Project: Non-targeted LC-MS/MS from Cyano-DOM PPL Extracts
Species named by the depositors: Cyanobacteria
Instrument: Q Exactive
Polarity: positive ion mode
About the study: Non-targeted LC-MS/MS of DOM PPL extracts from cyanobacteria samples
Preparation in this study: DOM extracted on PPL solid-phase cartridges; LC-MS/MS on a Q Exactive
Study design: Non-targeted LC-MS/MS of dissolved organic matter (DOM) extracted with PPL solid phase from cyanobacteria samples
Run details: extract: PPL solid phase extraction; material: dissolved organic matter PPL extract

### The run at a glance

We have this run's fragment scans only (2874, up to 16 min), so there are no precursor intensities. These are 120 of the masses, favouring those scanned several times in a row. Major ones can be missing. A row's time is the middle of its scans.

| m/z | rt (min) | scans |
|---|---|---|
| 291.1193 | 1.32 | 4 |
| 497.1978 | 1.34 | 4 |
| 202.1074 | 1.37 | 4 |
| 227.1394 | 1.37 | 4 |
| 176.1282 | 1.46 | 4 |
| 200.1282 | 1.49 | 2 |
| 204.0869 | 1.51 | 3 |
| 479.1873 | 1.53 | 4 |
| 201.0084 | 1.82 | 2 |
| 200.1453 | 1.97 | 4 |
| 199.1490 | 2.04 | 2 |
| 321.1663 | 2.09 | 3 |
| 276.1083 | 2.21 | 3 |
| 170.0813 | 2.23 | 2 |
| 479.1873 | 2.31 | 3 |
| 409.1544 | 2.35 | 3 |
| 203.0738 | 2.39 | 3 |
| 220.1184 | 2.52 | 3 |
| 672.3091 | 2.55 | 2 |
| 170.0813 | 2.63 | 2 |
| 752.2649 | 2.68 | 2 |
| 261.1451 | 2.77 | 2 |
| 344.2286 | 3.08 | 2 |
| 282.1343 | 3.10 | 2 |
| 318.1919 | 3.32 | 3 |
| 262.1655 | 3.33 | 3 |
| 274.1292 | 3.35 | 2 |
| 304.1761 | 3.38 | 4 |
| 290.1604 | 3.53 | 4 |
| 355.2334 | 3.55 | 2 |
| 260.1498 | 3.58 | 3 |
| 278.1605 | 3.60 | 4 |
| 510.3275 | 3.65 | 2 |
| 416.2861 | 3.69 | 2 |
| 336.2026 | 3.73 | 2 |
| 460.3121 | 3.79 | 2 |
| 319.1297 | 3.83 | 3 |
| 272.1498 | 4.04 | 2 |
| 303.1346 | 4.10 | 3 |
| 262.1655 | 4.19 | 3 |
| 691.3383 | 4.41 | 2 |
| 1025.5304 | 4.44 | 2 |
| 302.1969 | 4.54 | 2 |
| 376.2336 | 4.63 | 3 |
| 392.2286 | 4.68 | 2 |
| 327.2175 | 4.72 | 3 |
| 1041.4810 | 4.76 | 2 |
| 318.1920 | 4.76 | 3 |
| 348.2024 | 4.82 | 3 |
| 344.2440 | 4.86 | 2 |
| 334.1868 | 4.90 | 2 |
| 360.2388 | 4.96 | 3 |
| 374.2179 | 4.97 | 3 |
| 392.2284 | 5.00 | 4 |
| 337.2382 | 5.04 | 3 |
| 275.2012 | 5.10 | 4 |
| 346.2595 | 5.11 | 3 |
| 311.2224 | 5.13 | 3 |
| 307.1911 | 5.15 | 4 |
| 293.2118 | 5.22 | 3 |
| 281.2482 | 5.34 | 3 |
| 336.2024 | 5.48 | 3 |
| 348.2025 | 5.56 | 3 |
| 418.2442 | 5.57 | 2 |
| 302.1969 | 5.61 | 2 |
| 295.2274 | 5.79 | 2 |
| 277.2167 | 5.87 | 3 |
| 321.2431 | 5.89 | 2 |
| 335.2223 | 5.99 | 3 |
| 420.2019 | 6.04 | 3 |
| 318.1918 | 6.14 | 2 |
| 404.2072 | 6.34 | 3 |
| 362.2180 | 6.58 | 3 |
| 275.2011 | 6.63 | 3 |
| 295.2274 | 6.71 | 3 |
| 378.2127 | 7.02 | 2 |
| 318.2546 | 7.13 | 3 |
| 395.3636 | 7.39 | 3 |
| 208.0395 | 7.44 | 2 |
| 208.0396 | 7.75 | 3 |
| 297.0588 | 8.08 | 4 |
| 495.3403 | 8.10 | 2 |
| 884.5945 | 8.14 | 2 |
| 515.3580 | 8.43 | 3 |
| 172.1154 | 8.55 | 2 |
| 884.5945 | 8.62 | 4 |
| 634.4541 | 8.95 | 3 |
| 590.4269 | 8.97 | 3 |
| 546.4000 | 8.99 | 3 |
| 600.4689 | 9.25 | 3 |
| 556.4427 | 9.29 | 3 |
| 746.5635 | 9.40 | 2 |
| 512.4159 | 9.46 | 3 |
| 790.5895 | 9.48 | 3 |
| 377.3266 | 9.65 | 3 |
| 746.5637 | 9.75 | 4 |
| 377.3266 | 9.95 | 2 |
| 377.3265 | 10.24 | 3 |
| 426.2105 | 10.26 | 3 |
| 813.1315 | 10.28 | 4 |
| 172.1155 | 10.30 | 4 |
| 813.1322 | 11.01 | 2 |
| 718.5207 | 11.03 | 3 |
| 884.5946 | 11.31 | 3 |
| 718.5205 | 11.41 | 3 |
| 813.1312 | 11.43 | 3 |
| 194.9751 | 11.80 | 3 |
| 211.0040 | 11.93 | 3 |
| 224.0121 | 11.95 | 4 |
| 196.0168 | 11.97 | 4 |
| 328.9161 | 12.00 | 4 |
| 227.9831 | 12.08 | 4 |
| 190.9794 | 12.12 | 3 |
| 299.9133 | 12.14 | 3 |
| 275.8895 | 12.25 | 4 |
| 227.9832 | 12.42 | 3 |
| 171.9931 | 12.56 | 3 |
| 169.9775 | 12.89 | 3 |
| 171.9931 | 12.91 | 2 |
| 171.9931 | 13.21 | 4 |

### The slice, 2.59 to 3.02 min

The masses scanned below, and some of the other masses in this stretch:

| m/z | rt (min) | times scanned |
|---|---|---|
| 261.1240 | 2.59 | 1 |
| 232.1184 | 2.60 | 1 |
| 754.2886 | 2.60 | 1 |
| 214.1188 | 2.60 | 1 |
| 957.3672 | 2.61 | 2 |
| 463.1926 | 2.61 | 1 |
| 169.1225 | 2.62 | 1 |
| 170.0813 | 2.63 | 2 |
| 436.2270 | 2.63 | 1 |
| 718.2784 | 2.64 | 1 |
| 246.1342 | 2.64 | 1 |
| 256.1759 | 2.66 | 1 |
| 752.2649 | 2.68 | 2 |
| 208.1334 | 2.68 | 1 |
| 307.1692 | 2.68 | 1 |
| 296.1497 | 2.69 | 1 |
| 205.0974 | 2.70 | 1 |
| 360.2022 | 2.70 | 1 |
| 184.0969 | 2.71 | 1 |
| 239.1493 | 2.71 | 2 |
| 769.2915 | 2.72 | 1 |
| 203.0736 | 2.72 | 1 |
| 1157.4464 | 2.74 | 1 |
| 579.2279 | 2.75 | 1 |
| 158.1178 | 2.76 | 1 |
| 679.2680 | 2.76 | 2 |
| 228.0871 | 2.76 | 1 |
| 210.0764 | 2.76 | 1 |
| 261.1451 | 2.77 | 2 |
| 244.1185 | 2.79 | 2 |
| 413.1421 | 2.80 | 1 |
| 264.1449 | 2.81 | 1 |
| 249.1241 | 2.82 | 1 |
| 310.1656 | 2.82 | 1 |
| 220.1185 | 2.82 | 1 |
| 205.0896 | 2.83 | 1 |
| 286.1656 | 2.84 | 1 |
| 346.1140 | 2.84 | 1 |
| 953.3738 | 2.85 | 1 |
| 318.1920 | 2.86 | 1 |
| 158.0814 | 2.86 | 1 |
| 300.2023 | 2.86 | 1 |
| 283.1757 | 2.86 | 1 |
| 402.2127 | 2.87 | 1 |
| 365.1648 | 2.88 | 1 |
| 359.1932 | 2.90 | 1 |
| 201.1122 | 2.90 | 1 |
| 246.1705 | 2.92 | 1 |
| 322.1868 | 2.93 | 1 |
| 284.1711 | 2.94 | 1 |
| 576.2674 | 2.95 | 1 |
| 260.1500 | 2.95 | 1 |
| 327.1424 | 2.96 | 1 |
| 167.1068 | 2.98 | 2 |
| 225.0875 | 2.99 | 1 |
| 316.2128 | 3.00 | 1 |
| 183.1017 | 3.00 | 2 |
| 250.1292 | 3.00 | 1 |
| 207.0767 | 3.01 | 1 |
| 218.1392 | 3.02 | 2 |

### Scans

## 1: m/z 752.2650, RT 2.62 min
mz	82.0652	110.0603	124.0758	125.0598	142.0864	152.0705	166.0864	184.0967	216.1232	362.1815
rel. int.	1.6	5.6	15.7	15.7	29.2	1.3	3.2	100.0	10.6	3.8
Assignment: Low-mass fragments fit 142.0864 C7H12NO2+, 125.0598 C7H9O2+, 124.0758 C7H10NO+, 110.0603 C6H8NO+. Ranked ion formulas (unconfirmed): C31H46NO20+, score 0.13.

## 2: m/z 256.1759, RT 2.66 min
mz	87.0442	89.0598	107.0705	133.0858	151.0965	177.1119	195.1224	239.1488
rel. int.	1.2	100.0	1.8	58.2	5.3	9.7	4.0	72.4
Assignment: Best structure, with high confidence: pentaethylene glycol, OCCOCCOCCOCCOCCO (C10H22O6, [M+NH4]+).
Assigned peaks:
89.0598 = C4H9O2+
133.0858 = C6H13O3+
151.0965 = C6H15O4+
177.1119 = C8H17O4+
239.1488 = C10H23O6+ (loss of NH3)
Structure candidates for C10H22O6 [M+NH4]+, most likely first:
0.91 pentaethylene glycol, OCCOCCOCCOCCOCCO
0.09 none of these

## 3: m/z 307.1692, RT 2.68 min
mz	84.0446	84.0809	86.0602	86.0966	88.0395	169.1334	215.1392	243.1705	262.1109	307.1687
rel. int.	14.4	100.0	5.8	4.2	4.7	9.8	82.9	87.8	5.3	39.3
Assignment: Ranked ion formulas (unconfirmed): C13H27N2O4S+, score 0.84. The first would be C13H26N2O4S as [M+H]+. If C13H27N2O4S+: fragment formulas: 262.1109 C11H20NO4S+, 243.1705 C12H23N2O3+, 215.1392 C10H19N2O3+, 169.1334 C9H17N2O+, 88.0395 C3H6NO2+, 86.0966 C5H12N+, 86.0602 C4H8NO+, 84.0809 C5H10N+, 84.0446 C4H6NO+.

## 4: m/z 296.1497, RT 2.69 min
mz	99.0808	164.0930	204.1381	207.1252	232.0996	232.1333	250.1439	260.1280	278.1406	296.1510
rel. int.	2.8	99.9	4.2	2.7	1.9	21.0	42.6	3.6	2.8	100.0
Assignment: Best ion formula, uncertain: C15H22NO5+. This spectrum alone may not be enough to confirm it.

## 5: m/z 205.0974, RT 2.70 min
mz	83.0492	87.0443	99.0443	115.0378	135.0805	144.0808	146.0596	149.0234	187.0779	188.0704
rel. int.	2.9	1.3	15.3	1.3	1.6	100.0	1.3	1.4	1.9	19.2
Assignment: C11H13N2O2+; most likely C11H12N2O2 as [M+H]+. No structure assigned.
Assigned peaks:
99.0443 = C5H7O2+
144.0808 = C10H10N+ (loss of CH3NO2)
188.0704 = C11H10NO2+ (loss of NH3)

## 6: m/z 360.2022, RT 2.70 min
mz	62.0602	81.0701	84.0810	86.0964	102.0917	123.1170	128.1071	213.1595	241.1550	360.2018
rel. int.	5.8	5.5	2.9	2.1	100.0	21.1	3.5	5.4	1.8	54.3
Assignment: C17H30NO7+; most likely C17H29NO7 as [M+H]+. No structure assigned.
Assigned peaks:
62.0602 = C2H8NO+
81.0701 = C6H9+
102.0917 = C5H12NO+
123.1170 = C9H15+
360.2018 = C17H30NO7+ precursor
Structure candidates for C17H29NO7 [M+H]+, most likely first:
0.13 CC1(C)CC(OC(=O)CC(CC(=O)O)C(=O)O)CC(C)(C)N1CCO (in silico)
0.87 none of these

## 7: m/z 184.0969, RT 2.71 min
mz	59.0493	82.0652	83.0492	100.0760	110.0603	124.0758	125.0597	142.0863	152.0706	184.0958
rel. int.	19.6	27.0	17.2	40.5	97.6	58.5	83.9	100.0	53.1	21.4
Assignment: The ion is C9H14NO3+.
Assigned peaks:
59.0493 = C3H7O+
82.0652 = C5H8N+
83.0492 = C5H7O+
100.0760 = C5H10NO+ (loss of C4H4O2)
110.0603 = C6H8NO+ (loss of C3H6O2)
124.0758 = C7H10NO+ (loss of C2H4O2)
125.0597 = C7H9O2+ (loss of C2H5NO)
142.0863 = C7H12NO2+ (loss of C2H2O)
152.0706 = C8H10NO2+ (loss of CH4O)
184.0958 = C9H14NO3+ precursor

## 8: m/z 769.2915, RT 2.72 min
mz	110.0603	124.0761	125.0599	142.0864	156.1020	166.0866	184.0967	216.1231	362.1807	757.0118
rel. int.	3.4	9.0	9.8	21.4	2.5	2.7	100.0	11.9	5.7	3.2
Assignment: Low-mass fragments fit 142.0864 C7H12NO2+, 125.0599 C7H9O2+, 124.0761 C7H10NO+.

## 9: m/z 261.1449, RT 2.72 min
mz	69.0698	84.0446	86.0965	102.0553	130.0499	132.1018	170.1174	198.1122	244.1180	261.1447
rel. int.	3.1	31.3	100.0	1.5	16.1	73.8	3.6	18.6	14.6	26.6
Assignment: Level 2: gamma-Glutamylleucine | C11H20N2O5 | [M+H]+ | CC(C)CC(NC(=O)CCC(N)C(=O)O)C(=O)O Isomers are not excluded.
Assigned peaks:
84.0446 = C4H6NO+
86.0965 = C5H12N+
102.0553 = C4H8NO2+
130.0499 = C5H8NO3+
132.1018 = C6H14NO2+
170.1174 = C9H16NO2+ (loss of C2H5NO3)
198.1122 = C10H16NO3+ (loss of CH5NO2)
244.1180 = C11H18NO5+ (loss of NH3)
261.1447 = C11H21N2O5+ precursor

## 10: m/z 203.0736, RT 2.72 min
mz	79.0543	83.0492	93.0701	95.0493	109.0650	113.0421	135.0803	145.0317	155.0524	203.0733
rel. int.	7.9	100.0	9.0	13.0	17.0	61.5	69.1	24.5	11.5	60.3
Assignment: Ranked ion formulas (unconfirmed): C9H15O3S+, score 0.87. If C9H15O3S+: assigned ions: 155.0524 C8H11OS+, 145.0317 C6H9O2S+, 135.0803 C9H11O+, 113.0421 C6H9S+, 109.0650 C7H9O+, 95.0493 C6H7O+, 93.0701 C7H9+, 83.0492 C5H7O+, 79.0543 C6H7+.

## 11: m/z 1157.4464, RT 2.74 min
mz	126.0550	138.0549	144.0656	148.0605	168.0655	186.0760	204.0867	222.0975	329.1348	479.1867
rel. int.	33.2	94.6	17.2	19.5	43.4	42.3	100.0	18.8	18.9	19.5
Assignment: Low-mass fragments fit 168.0655 C8H10NO3+, 144.0656 C6H10NO3+, 138.0549 C7H8NO2+, 126.0550 C6H8NO2+.

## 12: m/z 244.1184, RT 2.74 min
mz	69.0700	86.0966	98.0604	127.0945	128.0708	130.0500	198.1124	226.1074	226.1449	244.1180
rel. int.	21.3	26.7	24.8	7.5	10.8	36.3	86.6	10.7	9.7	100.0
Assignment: Appears at about the same time as scan 9, and together they fit one molecule, C11H20N2O5, as [M+H]+ there and [M+H-NH3]+ here. That would make the ion C11H18NO5+.
Assigned peaks:
69.0700 = C5H9+
86.0966 = C5H12N+
98.0604 = C5H8NO+
128.0708 = C6H10NO2+
130.0500 = C5H8NO3+
198.1124 = C10H16NO3+ (loss of CH2O2)
226.1074 = C11H16NO4+ (loss of H2O)
244.1180 = C11H18NO5+ precursor
Structure candidates for C11H17NO5 [M+H]+, most likely first:
0.30 CC(C)CC(C(=O)O)N1CC(C(=O)O)CC1=O
0.04 CCC(C)C(C(=O)O)N1CC(C(=O)O)CC1=O
0.66 none of these

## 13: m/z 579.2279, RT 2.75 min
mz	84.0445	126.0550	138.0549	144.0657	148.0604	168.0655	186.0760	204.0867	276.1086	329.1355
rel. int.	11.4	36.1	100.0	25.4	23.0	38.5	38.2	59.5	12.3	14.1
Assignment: Low-mass fragments fit 144.0657 C6H10NO3+, 138.0549 C7H8NO2+, 126.0550 C6H8NO2+, 84.0445 C4H6NO+.

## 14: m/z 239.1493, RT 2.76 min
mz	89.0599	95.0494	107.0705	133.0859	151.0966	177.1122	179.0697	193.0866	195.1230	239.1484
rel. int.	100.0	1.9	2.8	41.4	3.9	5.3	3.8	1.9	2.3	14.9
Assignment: Elutes with scan 2, and the two masses fit one molecule, C10H22O6, as [M+NH4]+ there and [M+H]+ here. [M+H]+ of C10H22O6, probably pentaethylene glycol, OCCOCCOCCOCCOCCO.
Assigned peaks:
89.0599 = C4H9O2+
133.0859 = C6H13O3+
177.1122 = C8H17O4+ (loss of C2H6O2)
239.1484 = C10H23O6+ precursor
Structure candidates for C10H22O6 [M+H]+, most likely first:
0.83 pentaethylene glycol, OCCOCCOCCOCCOCCO
0.17 none of these

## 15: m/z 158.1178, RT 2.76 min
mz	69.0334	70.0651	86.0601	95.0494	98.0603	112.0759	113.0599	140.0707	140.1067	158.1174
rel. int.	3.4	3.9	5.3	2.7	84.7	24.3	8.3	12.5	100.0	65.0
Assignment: C8H16NO2+; most likely C8H15NO2 as [M+H]+. No structure assigned.
Assigned peaks:
86.0601 = C4H8NO+ (loss of C4H8O)
98.0603 = C5H8NO+ (loss of C3H8O)
112.0759 = C6H10NO+ (loss of C2H6O)
113.0599 = C6H9O2+ (loss of C2H7N)
140.1067 = C8H14NO+ (loss of H2O)
158.1174 = C8H16NO2+ precursor

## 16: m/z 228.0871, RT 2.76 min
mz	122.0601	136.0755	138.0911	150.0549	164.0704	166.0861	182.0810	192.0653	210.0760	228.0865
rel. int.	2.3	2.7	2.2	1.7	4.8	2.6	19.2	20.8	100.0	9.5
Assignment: C10H14NO5+; most likely C10H13NO5 as [M+H]+. No structure assigned.
Assigned peaks:
164.0704 = C9H10NO2+ (loss of CH2O2 + H2O)
182.0810 = C9H12NO3+ (loss of CH2O2)
192.0653 = C10H10NO3+ (loss of 2 H2O)
210.0760 = C10H12NO4+ (loss of H2O)
228.0865 = C10H14NO5+ precursor

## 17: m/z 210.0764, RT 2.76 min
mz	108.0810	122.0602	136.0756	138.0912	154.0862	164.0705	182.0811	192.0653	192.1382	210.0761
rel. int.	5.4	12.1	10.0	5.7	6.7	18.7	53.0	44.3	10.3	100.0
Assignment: Comes out with scan 16, and together they fit one molecule, C10H13NO5, as [M+H]+ there and [M+H-H2O]+ here. That would make the ion C10H12NO4+.
Assigned peaks:
108.0810 = C7H10N+
122.0602 = C7H8NO+ (loss of C3H4O3)
136.0756 = C8H10NO+ (loss of C2H2O3)
138.0912 = C8H12NO+ (loss of C2O3)
154.0862 = C8H12NO2+ (loss of C2O2)
164.0705 = C9H10NO2+ (loss of CH2O2)
182.0811 = C9H12NO3+ (loss of CO)
192.0653 = C10H10NO3+ (loss of H2O)
210.0761 = C10H12NO4+ precursor

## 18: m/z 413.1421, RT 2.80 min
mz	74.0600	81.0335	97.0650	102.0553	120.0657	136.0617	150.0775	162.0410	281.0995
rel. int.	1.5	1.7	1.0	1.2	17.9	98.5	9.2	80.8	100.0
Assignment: Putatively N6-Threonylcarbamoyladenosine (C15H20N6O8, [M+H]+): CC(O)C(NC(=O)Nc1ncnc2c1ncn2C1OC(CO)C(O)C1O)C(=O)O.
Assigned peaks:
74.0600 = C3H8NO+
102.0553 = C4H8NO2+
120.0657 = C4H10NO3+
136.0617 = C5H6N5+ protonated adenine
162.0410 = C6H4N5O+
281.0995 = C10H13N6O4+

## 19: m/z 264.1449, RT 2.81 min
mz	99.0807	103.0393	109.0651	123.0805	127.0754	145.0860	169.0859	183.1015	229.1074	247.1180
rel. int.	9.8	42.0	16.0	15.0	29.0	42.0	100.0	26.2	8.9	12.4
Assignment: The ion is C11H22NO6+.
Assigned peaks:
99.0807 = C6H11O+
103.0393 = C4H7O3+
109.0651 = C7H9O+
123.0805 = C8H11O+
127.0754 = C7H11O2+
145.0860 = C7H13O3+
169.0859 = C9H13O3+
183.1015 = C10H15O3+
229.1074 = C11H17O5+ (loss of H2O + NH3)
247.1180 = C11H19O6+ (loss of NH3)

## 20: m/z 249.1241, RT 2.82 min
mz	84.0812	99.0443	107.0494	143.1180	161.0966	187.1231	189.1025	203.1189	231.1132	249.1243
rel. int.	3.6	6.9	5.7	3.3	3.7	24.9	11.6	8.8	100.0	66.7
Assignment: The ion is C13H17N2O3+. This scan alone may not settle the call.
Assigned peaks:
99.0443 = C5H7O2+
107.0494 = C7H7O+
187.1231 = C12H15N2+ (loss of CH2O3)
189.1025 = C11H13N2O+ (loss of C2H4O2)
203.1189 = C12H15N2O+ (loss of CH2O2)
231.1132 = C13H15N2O2+ (loss of H2O)
249.1243 = C13H17N2O3+ precursor

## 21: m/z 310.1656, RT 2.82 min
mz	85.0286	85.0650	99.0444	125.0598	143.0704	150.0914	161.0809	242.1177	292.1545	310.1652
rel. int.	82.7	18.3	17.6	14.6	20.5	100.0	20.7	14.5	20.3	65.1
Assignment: The ion is C16H24NO5+.
Assigned peaks:
85.0286 = C4H5O2+
85.0650 = C5H9O+
99.0444 = C5H7O2+
125.0598 = C7H9O2+
143.0704 = C7H11O3+
150.0914 = C9H12NO+
161.0809 = C7H13O4+
242.1177 = C15H16NO2+
292.1545 = C16H22NO4+ (loss of H2O)
310.1652 = C16H24NO5+ precursor

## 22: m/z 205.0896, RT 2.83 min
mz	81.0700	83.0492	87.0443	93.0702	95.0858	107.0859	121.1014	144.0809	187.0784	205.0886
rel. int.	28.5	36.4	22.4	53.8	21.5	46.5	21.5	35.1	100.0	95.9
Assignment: C9H17O3S+; most likely C9H16O3S as [M+H]+. No structure assigned.
Assigned peaks:
81.0700 = C6H9+
83.0492 = C5H7O+
87.0443 = C4H7O2+
93.0702 = C7H9+
95.0858 = C7H11+
107.0859 = C8H11+
121.1014 = C9H13+
187.0784 = C9H15O2S+ (loss of H2O)
205.0886 = C9H17O3S+ precursor

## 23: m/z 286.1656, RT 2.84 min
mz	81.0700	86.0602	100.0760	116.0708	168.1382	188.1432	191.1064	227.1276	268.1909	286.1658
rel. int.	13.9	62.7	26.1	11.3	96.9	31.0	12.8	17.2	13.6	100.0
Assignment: Best ion formula, uncertain: C14H24NO5+.
Assigned peaks:
81.0700 = C6H9+
86.0602 = C4H8NO+
100.0760 = C5H10NO+
116.0708 = C5H10NO2+
168.1382 = C10H18NO+
188.1432 = C13H18N+
191.1064 = C12H15O2+
227.1276 = C12H19O4+ (loss of C2H5NO)
286.1658 = C14H24NO5+ precursor

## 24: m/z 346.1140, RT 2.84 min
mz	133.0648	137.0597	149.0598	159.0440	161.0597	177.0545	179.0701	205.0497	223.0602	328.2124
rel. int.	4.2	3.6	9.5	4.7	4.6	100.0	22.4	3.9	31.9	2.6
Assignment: The ion is C14H20NO9+.
Assigned peaks:
133.0648 = C9H9O+
149.0598 = C9H9O2+
159.0440 = C10H7O2+
161.0597 = C10H9O2+
177.0545 = C10H9O3+
179.0701 = C10H11O3+
223.0602 = C11H11O5+

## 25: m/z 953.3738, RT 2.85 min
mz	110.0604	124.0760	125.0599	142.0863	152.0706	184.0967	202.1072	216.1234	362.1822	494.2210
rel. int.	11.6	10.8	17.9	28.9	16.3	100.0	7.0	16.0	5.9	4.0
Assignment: Low-mass fragments fit 152.0706 C8H10NO2+, 142.0863 C7H12NO2+, 125.0599 C7H9O2+, 124.0760 C7H10NO+, 110.0604 C6H8NO+.

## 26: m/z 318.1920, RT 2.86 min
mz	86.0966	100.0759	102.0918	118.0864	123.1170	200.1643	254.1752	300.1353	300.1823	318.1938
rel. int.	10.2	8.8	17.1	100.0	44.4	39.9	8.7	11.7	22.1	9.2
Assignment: The ion is C15H28NO6+.
Assigned peaks:
86.0966 = C5H12N+
100.0759 = C5H10NO+
102.0918 = C5H12NO+
118.0864 = C5H12NO2+
123.1170 = C9H15+
200.1643 = C11H22NO2+
254.1752 = C14H24NO3+ (loss of CH2O2 + H2O)
318.1938 = C15H28NO6+ precursor

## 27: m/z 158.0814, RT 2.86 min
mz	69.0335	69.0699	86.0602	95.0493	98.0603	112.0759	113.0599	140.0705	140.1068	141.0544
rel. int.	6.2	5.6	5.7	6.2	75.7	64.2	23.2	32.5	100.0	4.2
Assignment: The ion is C7H12NO3+.
Assigned peaks:
69.0335 = C4H5O+ (loss of C3H7NO2)
69.0699 = C5H9+ (loss of C2H3NO3)
86.0602 = C4H8NO+ (loss of C3H4O2)
95.0493 = C6H7O+ (loss of CH5NO2)
98.0603 = C5H8NO+ (loss of C2H4O2)
112.0759 = C6H10NO+ (loss of CH2O2)
113.0599 = C6H9O2+ (loss of CH3NO)
140.0705 = C7H10NO2+ (loss of H2O)
141.0544 = C7H9O3+ (loss of NH3)

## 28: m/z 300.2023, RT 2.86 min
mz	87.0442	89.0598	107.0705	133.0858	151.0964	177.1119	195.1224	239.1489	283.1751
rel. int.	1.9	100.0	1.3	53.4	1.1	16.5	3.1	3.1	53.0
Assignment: Best structure, with high confidence: Hexaethylene glycol, OCCOCCOCCOCCOCCOCCO (C12H26O7, [M+NH4]+).
Assigned peaks:
89.0598 = C4H9O2+
133.0858 = C6H13O3+
283.1751 = C12H27O7+ (loss of NH3)
Structure candidates for C12H26O7 [M+NH4]+, most likely first:
0.95 Hexaethylene glycol, OCCOCCOCCOCCOCCOCCO
0.05 none of these

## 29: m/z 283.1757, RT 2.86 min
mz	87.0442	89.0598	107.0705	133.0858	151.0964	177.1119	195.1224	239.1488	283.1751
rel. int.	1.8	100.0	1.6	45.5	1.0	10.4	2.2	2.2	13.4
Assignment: Appears at about the same time as scan 28, and together they fit one molecule, C12H26O7, as [M+NH4]+ there and [M+H]+ here. [M+H]+, C12H26O7, OCCOCCOCCOCCOCCOCCO, Hexaethylene glycol [level 2] A positional isomer or stereoisomer could give the same spectrum.
Assigned peaks:
87.0442 = C4H7O2+
89.0598 = C4H9O2+
133.0858 = C6H13O3+
151.0964 = C6H15O4+
177.1119 = C8H17O4+
195.1224 = C8H19O5+ (loss of C4H8O2)
239.1488 = C10H23O6+ (loss of C2H4O)
283.1751 = C12H27O7+ precursor

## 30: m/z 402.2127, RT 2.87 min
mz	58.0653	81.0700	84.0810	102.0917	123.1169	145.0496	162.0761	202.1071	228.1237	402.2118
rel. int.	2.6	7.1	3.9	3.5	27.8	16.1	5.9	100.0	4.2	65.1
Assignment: C19H32NO8+; most likely C19H31NO8 as [M+H]+. No structure assigned.
Assigned peaks:
81.0700 = C6H9+
123.1169 = C9H15+
145.0496 = C6H9O4+
162.0761 = C6H12NO4+
202.1071 = C9H16NO4+
228.1237 = C11H18NO4+
402.2118 = C19H32NO8+ precursor
Structure candidates for C19H31NO8 [M+H]+, most likely first:
0.22 CC1(C)CC(OC(=O)CCC(=O)O)CC(C)(C)N1CCOC(=O)CCC(=O)O (in silico)
0.78 none of these

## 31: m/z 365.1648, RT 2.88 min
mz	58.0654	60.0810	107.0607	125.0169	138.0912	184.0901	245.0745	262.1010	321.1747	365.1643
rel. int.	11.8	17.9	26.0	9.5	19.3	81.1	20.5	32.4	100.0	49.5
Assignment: Losses from the precursor: CO2 to 321.1747. Low-mass fragments fit 138.0912 C8H12NO+, 107.0607 C6H7N2+, 60.0810 C3H10N+, 58.0654 C3H8N+. Ranked ion formulas (unconfirmed): C17H25N4O3S+, score 0.26.

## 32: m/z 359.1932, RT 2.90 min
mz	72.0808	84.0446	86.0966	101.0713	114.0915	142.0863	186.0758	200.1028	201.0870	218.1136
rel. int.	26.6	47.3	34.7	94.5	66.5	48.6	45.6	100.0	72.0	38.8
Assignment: C15H27N4O6+; most likely C15H26N4O6 as [M+H]+. No structure assigned.
Assigned peaks:
72.0808 = C4H10N+
84.0446 = C4H6NO+
86.0966 = C5H12N+
101.0713 = C4H9N2O+
114.0915 = C6H12NO+
142.0863 = C7H12NO2+
186.0758 = C8H12NO4+
200.1028 = C8H14N3O3+
201.0870 = C8H13N2O4+
218.1136 = C8H16N3O4+
Structure candidates for C15H26N4O6 [M+H]+, most likely first:
0.13 CC(=O)NC(C(=O)NC(CCC(N)=O)C(=O)NC(C)C(=O)O)C(C)C (in silico)
0.87 none of these

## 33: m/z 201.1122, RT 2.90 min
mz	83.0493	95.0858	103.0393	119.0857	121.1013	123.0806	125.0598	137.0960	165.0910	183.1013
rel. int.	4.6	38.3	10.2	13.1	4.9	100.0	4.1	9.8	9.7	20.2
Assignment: The ion is C10H17O4+.
Assigned peaks:
83.0493 = C5H7O+
95.0858 = C7H11+
103.0393 = C4H7O3+ (loss of C6H10O)
119.0857 = C9H11+
121.1013 = C9H13+ (loss of CH4O4)
123.0806 = C8H11O+ (loss of C2H6O3)
125.0598 = C7H9O2+ (loss of C3H8O2)
137.0960 = C9H13O+ (loss of CH2O2 + H2O)
165.0910 = C10H13O2+ (loss of 2 H2O)
183.1013 = C10H15O3+ (loss of H2O)

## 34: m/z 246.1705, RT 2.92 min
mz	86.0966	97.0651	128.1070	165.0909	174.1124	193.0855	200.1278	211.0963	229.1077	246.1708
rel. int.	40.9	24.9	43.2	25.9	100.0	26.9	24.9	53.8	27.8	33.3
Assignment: The ion is C12H24NO4+.
Assigned peaks:
86.0966 = C5H12N+
97.0651 = C6H9O+
128.1070 = C7H14NO+
165.0909 = C10H13O2+
174.1124 = C8H16NO3+ (loss of C4H8O)
200.1278 = C10H18NO3+ (loss of C2H6O)
246.1708 = C12H24NO4+ precursor

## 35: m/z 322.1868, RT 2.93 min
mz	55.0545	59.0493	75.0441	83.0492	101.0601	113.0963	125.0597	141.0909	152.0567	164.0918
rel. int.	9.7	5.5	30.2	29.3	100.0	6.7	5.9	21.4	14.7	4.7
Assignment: C14H28NO7+; most likely C14H24O7 as [M+NH4]+. No structure assigned.
Assigned peaks:
55.0545 = C4H7+
59.0493 = C3H7O+
75.0441 = C3H7O2+
83.0492 = C5H7O+
101.0601 = C5H9O2+
113.0963 = C7H13O+
125.0597 = C7H9O2+
141.0909 = C8H13O2+
164.0918 = C6H14NO4+

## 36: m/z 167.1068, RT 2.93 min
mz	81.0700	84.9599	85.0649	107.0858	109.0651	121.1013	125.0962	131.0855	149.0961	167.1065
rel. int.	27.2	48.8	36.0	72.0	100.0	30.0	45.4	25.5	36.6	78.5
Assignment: C10H15O2+; most likely C10H14O2 as [M+H]+. No structure assigned.
Assigned peaks:
81.0700 = C6H9+ (loss of C4H6O2)
85.0649 = C5H9O+ (loss of C5H6O)
107.0858 = C8H11+ (loss of C2H4O2)
109.0651 = C7H9O+ (loss of C3H6O)
121.1013 = C9H13+ (loss of CH2O2)
125.0962 = C8H13O+ (loss of C2H2O)
131.0855 = C10H11+ (loss of 2 H2O)
149.0961 = C10H13O+ (loss of H2O)
167.1065 = C10H15O2+ precursor

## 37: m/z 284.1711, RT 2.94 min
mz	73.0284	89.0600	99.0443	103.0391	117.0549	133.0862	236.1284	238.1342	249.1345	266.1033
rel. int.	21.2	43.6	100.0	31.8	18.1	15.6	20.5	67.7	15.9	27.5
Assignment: C11H26NO7+; most likely C11H22O7 as [M+NH4]+. No structure assigned. This scan alone may not settle the call.
Assigned peaks:
73.0284 = C3H5O2+
89.0600 = C4H9O2+
99.0443 = C5H7O2+
103.0391 = C4H7O3+
117.0549 = C5H9O3+
133.0862 = C6H13O3+
249.1345 = C11H21O6+ (loss of H2O + NH3)
Structure candidates for C11H22O7 [M+NH4]+, most likely first:
0.08 O=COCCOCCOCCOCCOCCO (in silico)
0.03 COC(=O)COCCOCCOCCOCCO
0.89 none of these

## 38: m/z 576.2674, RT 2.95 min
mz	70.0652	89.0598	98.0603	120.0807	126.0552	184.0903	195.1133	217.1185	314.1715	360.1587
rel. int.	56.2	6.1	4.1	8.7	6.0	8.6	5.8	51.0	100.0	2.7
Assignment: Best ion formula, uncertain: C27H38N5O9+.
Assigned peaks:
70.0652 = C4H8N+
89.0598 = C4H9O2+
98.0603 = C5H8NO+
120.0807 = C8H10N+
126.0552 = C6H8NO2+
195.1133 = C10H15N2O2+
217.1185 = C9H17N2O4+
314.1715 = C14H24N3O5+

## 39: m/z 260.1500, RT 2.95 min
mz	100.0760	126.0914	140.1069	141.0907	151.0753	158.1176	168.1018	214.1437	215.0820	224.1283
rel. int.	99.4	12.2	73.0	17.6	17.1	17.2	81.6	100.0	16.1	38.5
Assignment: C12H22NO5+; most likely C12H21NO5 as [M+H]+. No structure assigned.
Assigned peaks:
100.0760 = C5H10NO+
126.0914 = C7H12NO+
140.1069 = C8H14NO+
141.0907 = C8H13O2+
151.0753 = C9H11O2+
158.1176 = C8H16NO2+
168.1018 = C9H14NO2+ (loss of C3H8O3)
214.1437 = C11H20NO3+ (loss of CH2O2)
224.1283 = C12H18NO3+ (loss of 2 H2O)

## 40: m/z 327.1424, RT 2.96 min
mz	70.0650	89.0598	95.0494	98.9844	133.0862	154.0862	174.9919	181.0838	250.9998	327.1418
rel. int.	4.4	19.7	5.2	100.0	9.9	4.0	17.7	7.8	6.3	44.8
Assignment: Comes out with scan 35, and the two masses fit one molecule, C14H24O7, as [M+NH4]+ there and [M+Na]+ here. That would make the ion C14H24NaO7+.
Assigned peaks:
89.0598 = C4H9O2+
95.0494 = C6H7O+
133.0862 = C6H13O3+
181.0838 = C8H14NaO3+
327.1418 = C14H24NaO7+ precursor

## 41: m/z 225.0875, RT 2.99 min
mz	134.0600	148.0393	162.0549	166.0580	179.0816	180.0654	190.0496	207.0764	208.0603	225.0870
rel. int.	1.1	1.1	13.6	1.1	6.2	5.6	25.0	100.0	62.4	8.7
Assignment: The ion is C10H13N2O4+.
Assigned peaks:
162.0549 = C9H8NO2+ (loss of CH5NO2)
179.0816 = C9H11N2O2+ (loss of CH2O2)
180.0654 = C9H10NO3+ (loss of CH3NO)
190.0496 = C10H8NO3+ (loss of H2O + NH3)
207.0764 = C10H11N2O3+ (loss of H2O)
208.0603 = C10H10NO4+ (loss of NH3)
225.0870 = C10H13N2O4+ precursor

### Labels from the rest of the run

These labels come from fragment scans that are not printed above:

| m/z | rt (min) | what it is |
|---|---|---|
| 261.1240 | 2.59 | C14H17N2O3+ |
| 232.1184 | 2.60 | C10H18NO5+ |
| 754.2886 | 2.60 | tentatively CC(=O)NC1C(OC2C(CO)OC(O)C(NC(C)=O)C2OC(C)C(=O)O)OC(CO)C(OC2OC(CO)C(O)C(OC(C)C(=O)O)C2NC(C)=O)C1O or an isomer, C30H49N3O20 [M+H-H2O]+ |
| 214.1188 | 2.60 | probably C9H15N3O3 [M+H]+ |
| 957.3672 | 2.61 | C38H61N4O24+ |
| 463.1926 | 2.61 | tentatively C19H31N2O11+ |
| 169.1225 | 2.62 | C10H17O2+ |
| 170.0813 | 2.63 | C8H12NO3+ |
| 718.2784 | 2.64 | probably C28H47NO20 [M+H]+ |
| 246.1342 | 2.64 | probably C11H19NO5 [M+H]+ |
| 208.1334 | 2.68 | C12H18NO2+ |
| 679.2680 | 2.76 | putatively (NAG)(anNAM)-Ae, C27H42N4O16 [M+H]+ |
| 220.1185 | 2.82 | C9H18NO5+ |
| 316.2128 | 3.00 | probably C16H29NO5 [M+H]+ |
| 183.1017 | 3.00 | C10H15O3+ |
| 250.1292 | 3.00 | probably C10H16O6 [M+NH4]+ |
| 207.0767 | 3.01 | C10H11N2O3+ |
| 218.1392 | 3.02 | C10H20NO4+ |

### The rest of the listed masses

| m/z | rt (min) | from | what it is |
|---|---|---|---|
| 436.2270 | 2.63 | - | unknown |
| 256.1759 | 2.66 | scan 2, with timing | probably [M+NH4]+ of the molecule that gives 239.1493 (likely pentaethylene glycol), usually a lab contaminant |
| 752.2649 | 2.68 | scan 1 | unknown |
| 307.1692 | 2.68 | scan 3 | unknown |
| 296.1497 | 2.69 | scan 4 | tentatively C15H22NO5+ |
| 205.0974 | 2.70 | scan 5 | probably C11H12N2O2 [M+H]+ |
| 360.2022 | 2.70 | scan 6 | probably C17H29NO7 [M+H]+ |
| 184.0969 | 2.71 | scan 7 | C9H14NO3+ |
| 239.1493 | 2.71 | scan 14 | likely pentaethylene glycol, C10H22O6 [M+H]+, usually a lab contaminant |
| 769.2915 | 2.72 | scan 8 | unknown |
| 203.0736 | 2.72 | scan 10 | unknown |
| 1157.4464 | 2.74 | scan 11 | unknown |
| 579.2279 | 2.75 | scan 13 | unknown |
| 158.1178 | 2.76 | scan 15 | probably C8H15NO2 [M+H]+ |
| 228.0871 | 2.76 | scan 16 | probably C10H13NO5 [M+H]+ |
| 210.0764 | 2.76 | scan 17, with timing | probably [M+H-H2O]+ of the molecule that gives 228.0871 (C10H13NO5) |
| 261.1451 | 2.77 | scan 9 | putatively gamma-Glutamylleucine or an isomer, C11H20N2O5 [M+H]+ |
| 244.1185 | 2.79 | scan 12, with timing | probably [M+H-NH3]+ of the molecule that gives 261.1451 (putatively gamma-Glutamylleucine or an isomer) |
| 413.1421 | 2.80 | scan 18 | putatively N6-Threonylcarbamoyladenosine, C15H20N6O8 [M+H]+ |
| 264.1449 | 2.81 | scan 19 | C11H22NO6+ |
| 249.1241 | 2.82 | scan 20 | probably C13H17N2O3+ |
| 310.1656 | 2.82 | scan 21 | C16H24NO5+ |
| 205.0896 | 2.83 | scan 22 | probably C9H16O3S [M+H]+ |
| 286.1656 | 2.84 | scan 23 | tentatively C14H24NO5+ |
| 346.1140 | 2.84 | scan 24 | C14H20NO9+ |
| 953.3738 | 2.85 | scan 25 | unknown |
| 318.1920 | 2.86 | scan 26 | C15H28NO6+ |
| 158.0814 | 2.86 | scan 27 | C7H12NO3+ |
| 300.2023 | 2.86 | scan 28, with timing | probably [M+NH4]+ of the molecule that gives 283.1757 (putatively Hexaethylene glycol), usually a lab contaminant |
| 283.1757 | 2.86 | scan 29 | putatively Hexaethylene glycol, C12H26O7 [M+H]+, usually a lab contaminant |
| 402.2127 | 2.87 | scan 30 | probably C19H31NO8 [M+H]+ |
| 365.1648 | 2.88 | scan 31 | unknown |
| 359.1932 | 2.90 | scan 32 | probably C15H26N4O6 [M+H]+ |
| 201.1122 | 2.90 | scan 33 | C10H17O4+ |
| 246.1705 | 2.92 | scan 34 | C12H24NO4+ |
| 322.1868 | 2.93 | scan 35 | probably C14H24O7 [M+NH4]+ |
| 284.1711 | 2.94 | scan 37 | probably C11H22O7 [M+NH4]+ |
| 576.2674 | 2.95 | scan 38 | tentatively C27H38N5O9+ |
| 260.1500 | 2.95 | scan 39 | probably C12H21NO5 [M+H]+ |
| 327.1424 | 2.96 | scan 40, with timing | probably [M+Na]+ of the molecule that gives 322.1868 (C14H24O7) |
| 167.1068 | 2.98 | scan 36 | probably C10H14O2 [M+H]+ |
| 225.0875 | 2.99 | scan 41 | C10H13N2O4+ |

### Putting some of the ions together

- At 2.71 min, 2 masses probably come from one molecule, likely pentaethylene glycol (C10H22O6), usually a lab contaminant: 239.1493 [M+H]+ and 256.1759 [M+NH4]+.
- At 2.76 min, 2 masses probably come from one molecule, C10H13NO5: 228.0871 [M+H]+ and 210.0764 [M+H-H2O]+.
- At 2.77 min, 2 masses probably come from one molecule, putatively gamma-Glutamylleucine or an isomer (C11H20N2O5): 261.1451 [M+H]+ and 244.1185 [M+H-NH3]+.
- At 2.86 min, 2 masses probably come from one molecule, putatively Hexaethylene glycol (C12H26O7), usually a lab contaminant: 283.1757 [M+H]+ and 300.2023 [M+NH4]+.
- At 2.93 min, 2 masses probably come from one molecule, C14H24O7: 322.1868 [M+NH4]+ and 327.1424 [M+Na]+.